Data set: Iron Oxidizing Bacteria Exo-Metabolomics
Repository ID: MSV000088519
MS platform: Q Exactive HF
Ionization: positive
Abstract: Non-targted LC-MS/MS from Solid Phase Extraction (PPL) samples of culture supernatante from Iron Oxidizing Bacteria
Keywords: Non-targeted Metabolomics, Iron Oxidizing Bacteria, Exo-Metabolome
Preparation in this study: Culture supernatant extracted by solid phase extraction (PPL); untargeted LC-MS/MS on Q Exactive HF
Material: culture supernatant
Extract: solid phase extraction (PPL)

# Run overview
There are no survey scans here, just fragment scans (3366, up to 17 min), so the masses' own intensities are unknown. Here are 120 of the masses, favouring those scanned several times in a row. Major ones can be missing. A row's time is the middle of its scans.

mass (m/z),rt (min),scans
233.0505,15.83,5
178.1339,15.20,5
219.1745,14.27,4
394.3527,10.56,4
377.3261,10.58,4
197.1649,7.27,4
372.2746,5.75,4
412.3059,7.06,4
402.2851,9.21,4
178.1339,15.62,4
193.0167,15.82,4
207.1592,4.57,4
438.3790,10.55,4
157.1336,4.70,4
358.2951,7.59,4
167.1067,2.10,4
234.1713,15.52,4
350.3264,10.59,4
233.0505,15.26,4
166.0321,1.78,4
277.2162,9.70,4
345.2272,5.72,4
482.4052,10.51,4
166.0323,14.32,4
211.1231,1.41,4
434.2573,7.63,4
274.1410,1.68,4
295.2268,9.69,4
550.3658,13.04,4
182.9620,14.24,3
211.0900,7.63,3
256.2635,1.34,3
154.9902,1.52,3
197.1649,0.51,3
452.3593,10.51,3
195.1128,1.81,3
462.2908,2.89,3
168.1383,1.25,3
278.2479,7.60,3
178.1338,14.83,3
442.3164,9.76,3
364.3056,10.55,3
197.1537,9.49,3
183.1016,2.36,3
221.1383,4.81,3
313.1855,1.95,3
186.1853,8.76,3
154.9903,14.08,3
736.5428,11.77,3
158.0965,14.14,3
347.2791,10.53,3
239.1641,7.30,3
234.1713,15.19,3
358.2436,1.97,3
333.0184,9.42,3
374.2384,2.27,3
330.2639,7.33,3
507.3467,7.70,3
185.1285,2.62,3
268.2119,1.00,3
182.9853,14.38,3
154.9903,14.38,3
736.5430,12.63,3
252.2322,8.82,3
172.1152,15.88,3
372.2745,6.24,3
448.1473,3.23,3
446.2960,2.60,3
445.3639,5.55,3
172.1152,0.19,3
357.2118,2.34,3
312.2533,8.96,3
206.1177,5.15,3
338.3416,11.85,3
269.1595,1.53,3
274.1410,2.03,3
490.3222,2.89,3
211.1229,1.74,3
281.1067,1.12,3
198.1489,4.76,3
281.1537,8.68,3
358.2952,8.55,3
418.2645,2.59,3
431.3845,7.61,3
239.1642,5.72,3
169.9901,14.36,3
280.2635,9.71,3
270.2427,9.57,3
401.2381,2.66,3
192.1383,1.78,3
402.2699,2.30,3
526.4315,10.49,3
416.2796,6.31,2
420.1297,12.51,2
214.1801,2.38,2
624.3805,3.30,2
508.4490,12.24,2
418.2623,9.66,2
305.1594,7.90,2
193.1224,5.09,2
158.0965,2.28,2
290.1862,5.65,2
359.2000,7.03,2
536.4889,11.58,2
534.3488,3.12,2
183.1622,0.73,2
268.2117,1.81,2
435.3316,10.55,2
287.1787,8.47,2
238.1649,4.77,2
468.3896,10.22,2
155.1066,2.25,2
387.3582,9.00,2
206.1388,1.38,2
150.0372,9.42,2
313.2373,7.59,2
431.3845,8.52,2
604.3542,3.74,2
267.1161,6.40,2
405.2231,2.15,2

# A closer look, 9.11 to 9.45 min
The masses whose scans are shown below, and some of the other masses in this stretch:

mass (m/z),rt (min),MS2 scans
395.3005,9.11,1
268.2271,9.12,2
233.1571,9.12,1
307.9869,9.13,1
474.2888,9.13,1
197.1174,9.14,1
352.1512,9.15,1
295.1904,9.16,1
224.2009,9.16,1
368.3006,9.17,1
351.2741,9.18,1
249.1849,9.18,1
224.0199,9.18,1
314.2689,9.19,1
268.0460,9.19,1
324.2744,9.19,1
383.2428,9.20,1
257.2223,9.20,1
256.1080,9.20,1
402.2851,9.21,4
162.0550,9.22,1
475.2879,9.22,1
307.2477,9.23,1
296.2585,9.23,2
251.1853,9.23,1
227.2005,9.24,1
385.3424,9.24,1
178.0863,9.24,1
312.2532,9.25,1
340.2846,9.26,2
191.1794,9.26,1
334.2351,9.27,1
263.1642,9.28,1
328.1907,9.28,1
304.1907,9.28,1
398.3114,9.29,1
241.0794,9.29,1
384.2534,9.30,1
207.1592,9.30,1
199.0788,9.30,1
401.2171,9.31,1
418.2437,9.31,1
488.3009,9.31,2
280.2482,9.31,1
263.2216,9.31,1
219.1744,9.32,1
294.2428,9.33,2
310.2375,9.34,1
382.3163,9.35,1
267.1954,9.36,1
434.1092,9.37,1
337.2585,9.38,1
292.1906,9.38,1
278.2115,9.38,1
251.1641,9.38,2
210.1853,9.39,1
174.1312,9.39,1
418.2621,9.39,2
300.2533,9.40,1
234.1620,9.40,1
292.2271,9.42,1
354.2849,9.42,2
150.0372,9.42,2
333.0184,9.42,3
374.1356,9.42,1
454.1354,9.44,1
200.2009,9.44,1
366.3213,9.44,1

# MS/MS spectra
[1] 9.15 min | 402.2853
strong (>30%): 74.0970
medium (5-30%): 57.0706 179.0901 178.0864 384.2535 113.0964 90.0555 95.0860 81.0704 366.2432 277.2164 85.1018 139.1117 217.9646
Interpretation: Tentative composition C21H40NO6+.
Peaks:
  57.0706: C4H9+
  74.0970: C4H12N+
  81.0704: C6H9+
  85.1018: C6H13+
  90.0555: C3H8NO2+
  95.0860: C7H11+
  113.0964: C7H13O+
  139.1117: C9H15O+
  178.0864: C10H12NO2+
  277.2164: C18H29O2+

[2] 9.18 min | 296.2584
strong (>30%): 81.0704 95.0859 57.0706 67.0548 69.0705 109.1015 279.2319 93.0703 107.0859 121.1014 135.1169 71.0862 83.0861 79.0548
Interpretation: The ion is C18H34NO2+.
Peaks:
  57.0706: C4H9+
  67.0548: C5H7+
  69.0705: C5H9+
  71.0862: C5H11+
  79.0548: C6H7+
  81.0704: C6H9+
  83.0861: C6H11+
  93.0703: C7H9+
  95.0859: C7H11+
  107.0859: C8H11+
  109.1015: C8H13+
  121.1014: C9H13+
  135.1169: C10H15+
  279.2319: C18H31O2+ loss of NH3

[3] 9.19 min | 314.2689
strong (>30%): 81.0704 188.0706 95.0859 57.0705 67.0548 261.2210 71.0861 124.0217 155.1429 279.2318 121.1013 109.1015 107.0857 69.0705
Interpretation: The ion is C18H36NO3+.
Peaks:
  57.0705: C4H9+
  67.0548: C5H7+
  69.0705: C5H9+
  71.0861: C5H11+
  81.0704: C6H9+
  95.0859: C7H11+
  107.0857: C8H11+
  109.1015: C8H13+
  121.1013: C9H13+
  155.1429: C10H19O+
  261.2210: C18H29O+ loss of 2 H2O + NH3
  279.2318: C18H31O2+ loss of H2O + NH3

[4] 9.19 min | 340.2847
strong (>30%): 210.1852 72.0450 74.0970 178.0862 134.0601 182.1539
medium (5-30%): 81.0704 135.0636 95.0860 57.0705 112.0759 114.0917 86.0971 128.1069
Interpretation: The ion is C20H38NO3+.
Peaks:
  57.0705: C4H9+
  72.0450: C3H6NO+
  74.0970: C4H12N+
  81.0704: C6H9+
  86.0971: C5H12N+
  95.0860: C7H11+
  112.0759: C6H10NO+
  114.0917: C6H12NO+
  128.1069: C7H14NO+
  134.0601: C8H8NO+
  182.1539: C11H20NO+
  210.1852: C13H24NO+

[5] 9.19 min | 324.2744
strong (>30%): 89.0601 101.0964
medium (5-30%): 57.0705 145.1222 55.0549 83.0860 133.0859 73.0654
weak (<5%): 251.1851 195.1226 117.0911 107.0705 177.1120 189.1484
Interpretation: [M+NH4]+ of C16H34O5; best candidate, uncertain: 1-[2-[2-[2-(2-butoxyethoxy)ethoxy]ethoxy]ethoxy]butane, CCCCOCCOCCOCCOCCOCCCC.
Peaks:
  55.0549: C4H7+
  57.0705: C4H9+
  73.0654: C4H9O+
  83.0860: C6H11+
  89.0601: C4H9O2+
  101.0964: C6H13O+
  133.0859: C6H13O3+
  145.1222: C8H17O2+
  251.1851: C12H27O5+ loss of C4H11N
Candidates for C16H34O5 [M+NH4]+, with the chance of each:
  1-[2-[2-[2-(2-butoxyethoxy)ethoxy]ethoxy]ethoxy]butane, CCCCOCCOCCOCCOCCOCCCC 60%
  none of these 40%

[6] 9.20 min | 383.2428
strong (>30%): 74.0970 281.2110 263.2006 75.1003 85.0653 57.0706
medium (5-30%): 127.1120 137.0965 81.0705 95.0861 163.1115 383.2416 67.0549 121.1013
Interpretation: Tentative composition C21H35O6+. The call may need more than this one scan.
Peaks:
  57.0706: C4H9+
  67.0549: C5H7+
  81.0705: C6H9+
  85.0653: C5H9O+
  95.0861: C7H11+
  121.1013: C9H13+
  127.1120: C8H15O+
  137.0965: C9H13O+
  163.1115: C11H15O+
  263.2006: C17H27O2+
  281.2110: C17H29O3+
  383.2416: C21H35O6+ precursor

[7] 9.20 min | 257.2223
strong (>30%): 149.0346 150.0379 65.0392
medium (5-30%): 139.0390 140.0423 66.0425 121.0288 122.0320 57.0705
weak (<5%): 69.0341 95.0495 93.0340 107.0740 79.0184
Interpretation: No formula scored well. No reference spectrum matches.

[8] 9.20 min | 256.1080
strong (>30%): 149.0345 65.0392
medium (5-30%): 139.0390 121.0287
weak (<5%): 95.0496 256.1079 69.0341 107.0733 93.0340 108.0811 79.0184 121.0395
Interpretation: Level 4: C14H13N3O2 | [M+H]+.
Peaks:
  65.0392: C5H5+
  69.0341: C4H5O+
  95.0496: C6H7O+
  121.0287: C7H5O2+
  139.0390: C5H5N3O2+•
  149.0345: C7H5N2O2+
  256.1079: C14H14N3O2+ precursor

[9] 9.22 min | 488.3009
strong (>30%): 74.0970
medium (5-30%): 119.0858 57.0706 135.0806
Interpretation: Tentative formulas, best first: C28H42NO6+ 0.85. Under C28H42NO6+: peaks explained: 135.0806 C9H11O+, 119.0858 C9H11+, 74.0970 C4H12N+, 57.0706 C4H9+. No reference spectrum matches.

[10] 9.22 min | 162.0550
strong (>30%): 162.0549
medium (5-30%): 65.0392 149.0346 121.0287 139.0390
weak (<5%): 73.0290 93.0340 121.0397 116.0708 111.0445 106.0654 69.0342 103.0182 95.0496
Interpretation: The ion is C9H8NO2+.
Peaks:
  65.0392: C5H5+ loss of C4H3NO2
  73.0290: C3H5O2+ loss of C6H3N
  93.0340: C6H5O+ loss of C3H3NO
  121.0287: C7H5O2+ loss of C2H3N
  162.0549: C9H8NO2+ precursor
Candidates for C9H9NO3 [M+H-H2O]+, with the chance of each:
  4-Acetamidobenzoic acid, CC(=O)Nc1ccc(C(=O)O)cc1 12%
  none of these 88%

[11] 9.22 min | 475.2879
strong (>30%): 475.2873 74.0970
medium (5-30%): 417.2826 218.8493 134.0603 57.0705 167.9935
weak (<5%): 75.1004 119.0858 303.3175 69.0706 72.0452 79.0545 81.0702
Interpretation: The ion is C22H44NaO9+. This ion alone may not settle the call.

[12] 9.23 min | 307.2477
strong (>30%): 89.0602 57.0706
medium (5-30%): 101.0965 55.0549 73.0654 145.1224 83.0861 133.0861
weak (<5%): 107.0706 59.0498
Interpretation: Elutes with scan 5, and the two masses fit one molecule, C16H34O5, as [M+NH4]+ there and [M+H]+ here. That would make the ion C16H35O5+.
Peaks:
  55.0549: C4H7+
  57.0706: C4H9+
  73.0654: C4H9O+
  83.0861: C6H11+
  89.0602: C4H9O2+
  101.0965: C6H13O+
  133.0861: C6H13O3+
  145.1224: C8H17O2+
Candidates for C16H34O5 [M+H]+, with the chance of each:
  1-[2-[2-[2-(2-butoxyethoxy)ethoxy]ethoxy]ethoxy]butane, CCCCOCCOCCOCCOCCOCCCC 47%
  none of these 53%

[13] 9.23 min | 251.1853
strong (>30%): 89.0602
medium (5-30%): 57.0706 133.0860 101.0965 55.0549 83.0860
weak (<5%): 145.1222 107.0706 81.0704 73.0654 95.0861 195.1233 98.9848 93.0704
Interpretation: Likely formula C12H26O5 ([M+H]+, ion C12H27O5+). Likely class: Organooxygen compounds.
Peaks:
  55.0549: C4H7+
  57.0706: C4H9+
  83.0860: C6H11+
  89.0602: C4H9O2+
  101.0965: C6H13O+
  133.0860: C6H13O3+
  145.1222: C8H17O2+

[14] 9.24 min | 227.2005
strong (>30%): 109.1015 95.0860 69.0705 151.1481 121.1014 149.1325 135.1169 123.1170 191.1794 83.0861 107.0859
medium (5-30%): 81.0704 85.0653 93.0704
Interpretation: Likely formula C14H26O2 ([M+H]+, ion C14H27O2+).
Peaks:
  69.0705: C5H9+
  81.0704: C6H9+
  83.0861: C6H11+
  85.0653: C5H9O+
  93.0704: C7H9+
  95.0860: C7H11+
  107.0859: C8H11+
  109.1015: C8H13+
  121.1014: C9H13+
  123.1170: C9H15+
  149.1325: C11H17+
  151.1481: C11H19+ loss of C3H8O2
  191.1794: C14H23+ loss of 2 H2O

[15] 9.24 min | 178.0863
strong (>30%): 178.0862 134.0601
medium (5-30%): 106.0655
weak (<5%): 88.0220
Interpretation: The ion is C10H12NO2+.
Peaks:
  106.0655: C7H8N+ loss of C3H4O2
  134.0601: C8H8NO+ loss of C2H4O
  178.0862: C10H12NO2+ precursor

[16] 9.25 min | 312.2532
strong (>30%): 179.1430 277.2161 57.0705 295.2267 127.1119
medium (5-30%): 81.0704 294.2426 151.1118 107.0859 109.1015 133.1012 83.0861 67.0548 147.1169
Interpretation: Likely formula C18H30O3 ([M+NH4]+, ion C18H34NO3+).
Peaks:
  57.0705: C4H9+
  67.0548: C5H7+
  81.0704: C6H9+
  83.0861: C6H11+
  107.0859: C8H11+
  109.1015: C8H13+
  127.1119: C8H15O+
  133.1012: C10H13+
  147.1169: C11H15+
  151.1118: C10H15O+
  179.1430: C12H19O+
  277.2161: C18H29O2+ loss of H2O + NH3
  294.2426: C18H32NO2+ loss of H2O
  295.2267: C18H31O3+ loss of NH3
Candidates for C18H30O3 [M+NH4]+, with the chance of each:
  7-(5-heptylfuran-2-yl)heptanoic acid, CCCCCCCc1ccc(CCCCCCC(=O)O)o1 14%
  none of these 86%

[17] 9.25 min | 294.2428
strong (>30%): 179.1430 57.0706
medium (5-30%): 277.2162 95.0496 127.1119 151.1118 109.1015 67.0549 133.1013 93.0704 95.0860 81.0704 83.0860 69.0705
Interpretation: The ion is C18H32NO2+.
Peaks:
  57.0706: C4H9+
  67.0549: C5H7+
  69.0705: C5H9+
  81.0704: C6H9+
  83.0860: C6H11+
  93.0704: C7H9+
  95.0496: C6H7O+
  95.0860: C7H11+
  109.1015: C8H13+
  127.1119: C8H15O+
  133.1013: C10H13+
  151.1118: C10H15O+
  179.1430: C12H19O+
  277.2162: C18H29O2+ loss of NH3

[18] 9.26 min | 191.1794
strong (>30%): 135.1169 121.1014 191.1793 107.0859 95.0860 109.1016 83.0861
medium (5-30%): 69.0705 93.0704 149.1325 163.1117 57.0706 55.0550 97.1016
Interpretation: Comes out with scan 14, and together they fit one molecule, C14H26O2, as [M+H]+ there and [M+H-2H2O]+ here. So this ion is probably C14H23+.
Peaks:
  55.0550: C4H7+
  57.0706: C4H9+
  69.0705: C5H9+
  83.0861: C6H11+
  93.0704: C7H9+ loss of C7H14
  95.0860: C7H11+ loss of C7H12
  97.1016: C7H13+ loss of C7H10
  107.0859: C8H11+ loss of C6H12
  109.1016: C8H13+ loss of C6H10
  121.1014: C9H13+ loss of C5H10
  135.1169: C10H15+ loss of C4H8
  149.1325: C11H17+ loss of C3H6
  191.1793: C14H23+ precursor

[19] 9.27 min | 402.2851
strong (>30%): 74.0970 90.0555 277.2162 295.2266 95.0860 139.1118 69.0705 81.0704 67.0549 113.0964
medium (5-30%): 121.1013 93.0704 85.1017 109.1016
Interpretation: The ion is C21H40NO6+.
Peaks:
  67.0549: C5H7+
  69.0705: C5H9+
  74.0970: C4H12N+
  81.0704: C6H9+
  85.1017: C6H13+
  90.0555: C3H8NO2+
  93.0704: C7H9+
  95.0860: C7H11+
  109.1016: C8H13+
  113.0964: C7H13O+
  121.1013: C9H13+
  139.1118: C9H15O+
  277.2162: C18H29O2+
  295.2266: C18H31O3+

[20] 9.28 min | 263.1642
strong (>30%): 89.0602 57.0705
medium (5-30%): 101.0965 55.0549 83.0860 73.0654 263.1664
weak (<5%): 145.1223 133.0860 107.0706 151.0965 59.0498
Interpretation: Tentative composition C16H23O3+.
Peaks:
  55.0549: C4H7+
  57.0705: C4H9+
  73.0654: C4H9O+
  83.0860: C6H11+
  101.0965: C6H13O+
  145.1223: C8H17O2+
  263.1664: C16H23O3+ precursor

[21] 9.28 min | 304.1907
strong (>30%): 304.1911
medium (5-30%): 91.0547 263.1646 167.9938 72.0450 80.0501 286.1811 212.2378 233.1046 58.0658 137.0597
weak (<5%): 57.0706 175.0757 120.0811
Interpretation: The ion is C18H26NO3+.
Peaks:
  57.0706: C4H9+
  58.0658: C3H8N+
  72.0450: C3H6NO+
  80.0501: C5H6N+
  91.0547: C7H7+
  120.0811: C8H10N+
  137.0597: C8H9O2+
  175.0757: C11H11O2+
  233.1046: C13H15NO3+•
  263.1646: C16H23O3+ loss of C2H3N
  286.1811: C18H24NO2+ loss of H2O
  304.1911: C18H26NO3+ precursor

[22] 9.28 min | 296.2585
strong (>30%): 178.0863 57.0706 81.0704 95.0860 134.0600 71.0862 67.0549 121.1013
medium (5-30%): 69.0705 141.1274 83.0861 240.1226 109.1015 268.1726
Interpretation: The ion is C18H34NO2+.
Peaks:
  57.0706: C4H9+
  67.0549: C5H7+
  69.0705: C5H9+
  71.0862: C5H11+
  81.0704: C6H9+
  83.0861: C6H11+
  95.0860: C7H11+
  109.1015: C8H13+
  121.1013: C9H13+
  141.1274: C9H17O+

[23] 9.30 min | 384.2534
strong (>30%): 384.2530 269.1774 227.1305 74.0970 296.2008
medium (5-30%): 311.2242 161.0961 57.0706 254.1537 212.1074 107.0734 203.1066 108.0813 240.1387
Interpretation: The ion is C24H34NO3+.
Peaks:
  57.0706: C4H9+
  74.0970: C4H12N+
  107.0734: C7H9N+•
  108.0813: C7H10N+
  161.0961: C11H13O+
  203.1066: C13H15O2+
  212.1074: C14H14NO+
  227.1305: C15H17NO+•
  240.1387: C16H18NO+
  254.1537: C17H20NO+
  269.1774: C18H23NO+•
  296.2008: C20H26NO+ loss of C4H8O2
  384.2530: C24H34NO3+ precursor

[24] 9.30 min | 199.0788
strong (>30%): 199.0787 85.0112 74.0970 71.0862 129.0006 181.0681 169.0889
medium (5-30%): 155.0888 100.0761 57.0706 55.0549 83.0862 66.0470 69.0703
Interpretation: Likely formula C10H14O2S ([M+H]+, ion C10H15O2S+).
Peaks:
  55.0549: C4H7+
  57.0706: C4H9+
  69.0703: C5H9+
  71.0862: C5H11+
  83.0862: C6H11+
  85.0112: C4H5S+
  129.0006: C5H5O2S+ loss of C5H10
  155.0888: C9H15S+ loss of CO2
  181.0681: C10H13OS+ loss of H2O
  199.0787: C10H15O2S+ precursor

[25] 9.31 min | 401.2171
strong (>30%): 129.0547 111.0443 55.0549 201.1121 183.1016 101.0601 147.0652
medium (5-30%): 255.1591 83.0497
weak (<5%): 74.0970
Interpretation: The ion is C20H33O8+. Likely class: Carboxylic acids and derivatives.
Peaks:
  55.0549: C4H7+
  83.0497: C5H7O+
  101.0601: C5H9O2+
  111.0443: C6H7O2+
  129.0547: C6H9O3+
  147.0652: C6H11O4+
  183.1016: C10H15O3+
  201.1121: C10H17O4+
  255.1591: C14H23O4+

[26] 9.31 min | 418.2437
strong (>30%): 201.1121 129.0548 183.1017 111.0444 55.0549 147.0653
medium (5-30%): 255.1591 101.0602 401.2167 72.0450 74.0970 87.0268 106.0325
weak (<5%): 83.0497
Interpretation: The ion is C20H36NO8+.
Peaks:
  55.0549: C4H7+
  83.0497: C5H7O+
  101.0602: C5H9O2+
  111.0444: C6H7O2+
  129.0548: C6H9O3+
  147.0653: C6H11O4+
  183.1017: C10H15O3+
  201.1121: C10H17O4+
  255.1591: C14H23O4+

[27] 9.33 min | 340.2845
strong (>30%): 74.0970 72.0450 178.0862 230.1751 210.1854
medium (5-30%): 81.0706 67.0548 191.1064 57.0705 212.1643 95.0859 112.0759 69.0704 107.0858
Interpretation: Likely formula C20H37NO3 ([M+H]+, ion C20H38NO3+).
Peaks:
  57.0705: C4H9+
  67.0548: C5H7+
  69.0704: C5H9+
  72.0450: C3H6NO+
  74.0970: C4H12N+
  81.0706: C6H9+
  95.0859: C7H11+
  107.0858: C8H11+
  112.0759: C6H10NO+
  210.1854: C13H24NO+
  212.1643: C12H22NO2+
  230.1751: C12H24NO3+
Candidates for C20H37NO3 [M+H]+, with the chance of each:
  16-(butylamino)-16-oxohexadec-11-enoic acid, CCCCNC(=O)CCCC=CCCCCCCCCCC(=O)O 14%
  none of these 86%

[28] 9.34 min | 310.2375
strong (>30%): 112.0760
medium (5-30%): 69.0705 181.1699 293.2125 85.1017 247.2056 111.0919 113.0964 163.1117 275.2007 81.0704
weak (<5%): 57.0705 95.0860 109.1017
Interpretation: The ion is C18H32NO3+.
Peaks:
  57.0705: C4H9+
  69.0705: C5H9+
  81.0704: C6H9+
  85.1017: C6H13+
  95.0860: C7H11+
  109.1017: C8H13+
  113.0964: C7H13O+
  163.1117: C11H15O+
  247.2056: C17H27O+ loss of CH5NO2
  275.2007: C18H27O2+ loss of H2O + NH3
  293.2125: C18H29O3+ loss of NH3

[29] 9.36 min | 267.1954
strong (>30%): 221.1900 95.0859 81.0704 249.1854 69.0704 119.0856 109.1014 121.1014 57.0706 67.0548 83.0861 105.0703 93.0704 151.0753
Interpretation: The ion is C16H27O3+.
Peaks:
  57.0706: C4H9+
  67.0548: C5H7+
  69.0704: C5H9+
  81.0704: C6H9+
  83.0861: C6H11+
  93.0704: C7H9+
  95.0859: C7H11+
  105.0703: C8H9+
  109.1014: C8H13+
  119.0856: C9H11+
  121.1014: C9H13+
  151.0753: C9H11O2+
  221.1900: C15H25O+ loss of CH2O2
  249.1854: C16H25O2+ loss of H2O

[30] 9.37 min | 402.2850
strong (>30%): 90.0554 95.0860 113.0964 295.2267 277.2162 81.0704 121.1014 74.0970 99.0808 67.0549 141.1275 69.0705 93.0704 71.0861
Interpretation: The ion is C21H40NO6+.
Peaks:
  67.0549: C5H7+
  69.0705: C5H9+
  71.0861: C5H11+
  74.0970: C4H12N+
  81.0704: C6H9+
  90.0554: C3H8NO2+
  93.0704: C7H9+
  95.0860: C7H11+
  99.0808: C6H11O+
  113.0964: C7H13O+
  121.1014: C9H13+
  141.1275: C9H17O+
  277.2162: C18H29O2+
  295.2267: C18H31O3+

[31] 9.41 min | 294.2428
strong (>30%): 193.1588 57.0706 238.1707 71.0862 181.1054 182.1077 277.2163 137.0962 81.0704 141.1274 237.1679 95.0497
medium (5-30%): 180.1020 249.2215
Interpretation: The ion is C18H32NO2+.
Peaks:
  57.0706: C4H9+
  71.0862: C5H11+
  81.0704: C6H9+
  95.0497: C6H7O+
  137.0962: C9H13O+
  141.1274: C9H17O+
  180.1020: C10H14NO2+
  193.1588: C13H21O+
  249.2215: C17H29O+ loss of CH3NO
  277.2163: C18H29O2+ loss of NH3

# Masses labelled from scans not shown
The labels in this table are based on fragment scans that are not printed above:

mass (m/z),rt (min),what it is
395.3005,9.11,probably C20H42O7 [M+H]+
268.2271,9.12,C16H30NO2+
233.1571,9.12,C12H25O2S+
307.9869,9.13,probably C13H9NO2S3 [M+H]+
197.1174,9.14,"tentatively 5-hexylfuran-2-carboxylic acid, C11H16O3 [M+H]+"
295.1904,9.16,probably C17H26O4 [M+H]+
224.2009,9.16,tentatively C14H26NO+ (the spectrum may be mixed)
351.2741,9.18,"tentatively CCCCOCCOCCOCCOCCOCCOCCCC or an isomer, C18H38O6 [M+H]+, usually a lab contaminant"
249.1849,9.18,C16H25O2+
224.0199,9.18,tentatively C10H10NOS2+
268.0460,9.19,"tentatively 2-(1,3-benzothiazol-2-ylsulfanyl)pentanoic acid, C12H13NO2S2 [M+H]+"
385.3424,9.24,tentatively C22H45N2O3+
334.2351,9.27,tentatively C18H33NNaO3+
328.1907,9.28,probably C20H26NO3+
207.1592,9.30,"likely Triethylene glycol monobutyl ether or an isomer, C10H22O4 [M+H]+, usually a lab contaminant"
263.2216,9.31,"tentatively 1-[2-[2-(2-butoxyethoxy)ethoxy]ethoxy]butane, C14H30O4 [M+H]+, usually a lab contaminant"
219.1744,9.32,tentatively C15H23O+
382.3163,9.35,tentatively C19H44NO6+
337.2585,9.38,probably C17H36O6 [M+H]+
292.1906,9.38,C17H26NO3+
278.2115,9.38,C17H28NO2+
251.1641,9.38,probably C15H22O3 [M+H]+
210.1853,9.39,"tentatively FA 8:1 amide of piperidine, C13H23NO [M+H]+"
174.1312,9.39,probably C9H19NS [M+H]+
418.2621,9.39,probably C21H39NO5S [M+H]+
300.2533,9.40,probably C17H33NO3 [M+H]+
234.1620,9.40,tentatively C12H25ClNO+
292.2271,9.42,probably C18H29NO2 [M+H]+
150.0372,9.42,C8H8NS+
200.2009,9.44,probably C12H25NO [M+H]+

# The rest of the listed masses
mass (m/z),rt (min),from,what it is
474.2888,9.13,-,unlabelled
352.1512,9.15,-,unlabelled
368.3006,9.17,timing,"probably [M+NH4]+ of the molecule that gives 351.2741 (tentatively CCCCOCCOCCOCCOCCOCCOCCCC or an isomer), usually a lab contaminant"
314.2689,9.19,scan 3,C18H36NO3+
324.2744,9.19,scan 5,"tentatively 1-[2-[2-[2-(2-butoxyethoxy)ethoxy]ethoxy]ethoxy]butane, C16H34O5 [M+NH4]+, usually a lab contaminant"
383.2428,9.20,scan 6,tentatively C21H35O6+
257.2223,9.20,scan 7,unlabelled
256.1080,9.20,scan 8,probably C14H13N3O2 [M+H]+
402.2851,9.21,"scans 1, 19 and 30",tentatively C21H40NO6+
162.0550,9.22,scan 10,C9H8NO2+
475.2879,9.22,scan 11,probably C22H44NaO9+
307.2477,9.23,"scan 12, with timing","probably [M+H]+ of the molecule that gives 324.2744 (C16H34O5), usually a lab contaminant"
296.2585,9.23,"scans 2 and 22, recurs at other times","C18H34NO2+ (perhaps background, or a peak's tail)"
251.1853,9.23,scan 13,probably C12H26O5 [M+H]+
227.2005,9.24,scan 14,probably C14H26O2 [M+H]+
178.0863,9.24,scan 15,C10H12NO2+
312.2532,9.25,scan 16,probably C18H30O3 [M+NH4]+
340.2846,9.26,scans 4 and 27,probably C20H37NO3 [M+H]+
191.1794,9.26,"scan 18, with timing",probably [M+H-2H2O]+ of the molecule that gives 227.2005 (C14H26O2)
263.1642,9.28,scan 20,tentatively C16H23O3+
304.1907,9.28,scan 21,C18H26NO3+
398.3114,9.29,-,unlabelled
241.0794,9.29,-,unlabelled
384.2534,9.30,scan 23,C24H34NO3+
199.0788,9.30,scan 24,probably C10H14O2S [M+H]+
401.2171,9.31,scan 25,C20H33O8+
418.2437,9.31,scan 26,C20H36NO8+
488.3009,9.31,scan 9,unlabelled
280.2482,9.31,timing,"probably [M+NH4]+ of the molecule that gives 263.2216 (tentatively 1-[2-[2-(2-butoxyethoxy)ethoxy]ethoxy]butane), usually a lab contaminant"
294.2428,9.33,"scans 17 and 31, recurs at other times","C18H32NO2+ (perhaps background, or a peak's tail)"
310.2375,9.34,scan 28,C18H32NO3+
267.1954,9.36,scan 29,C16H27O3+
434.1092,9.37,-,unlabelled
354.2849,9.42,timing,probably [M+NH4]+ of the molecule that gives 337.2585 (C17H36O6)
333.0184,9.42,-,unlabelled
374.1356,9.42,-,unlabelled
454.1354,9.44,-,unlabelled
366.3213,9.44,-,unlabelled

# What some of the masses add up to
- At 9.18 min, 2 masses probably come from one molecule, tentatively CCCCOCCOCCOCCOCCOCCOCCCC or an isomer (C18H38O6), usually a lab contaminant: 351.2741 [M+H]+ and 368.3006 [M+NH4]+.
- At 9.19 min, 2 masses probably come from one molecule, tentatively 1-[2-[2-[2-(2-butoxyethoxy)ethoxy]ethoxy]ethoxy]butane (C16H34O5), usually a lab contaminant: 324.2744 [M+NH4]+ and 307.2477 [M+H]+.
- At 9.24 min, 2 masses probably come from one molecule, C14H26O2: 227.2005 [M+H]+ and 191.1794 [M+H-2H2O]+.
- At 9.31 min, 2 masses probably come from one molecule, tentatively 1-[2-[2-(2-butoxyethoxy)ethoxy]ethoxy]butane (C14H30O4), usually a lab contaminant: 263.2216 [M+H]+ and 280.2482 [M+NH4]+.
- At 9.38 min, 2 masses probably come from one molecule, C17H36O6: 337.2585 [M+H]+ and 354.2849 [M+NH4]+.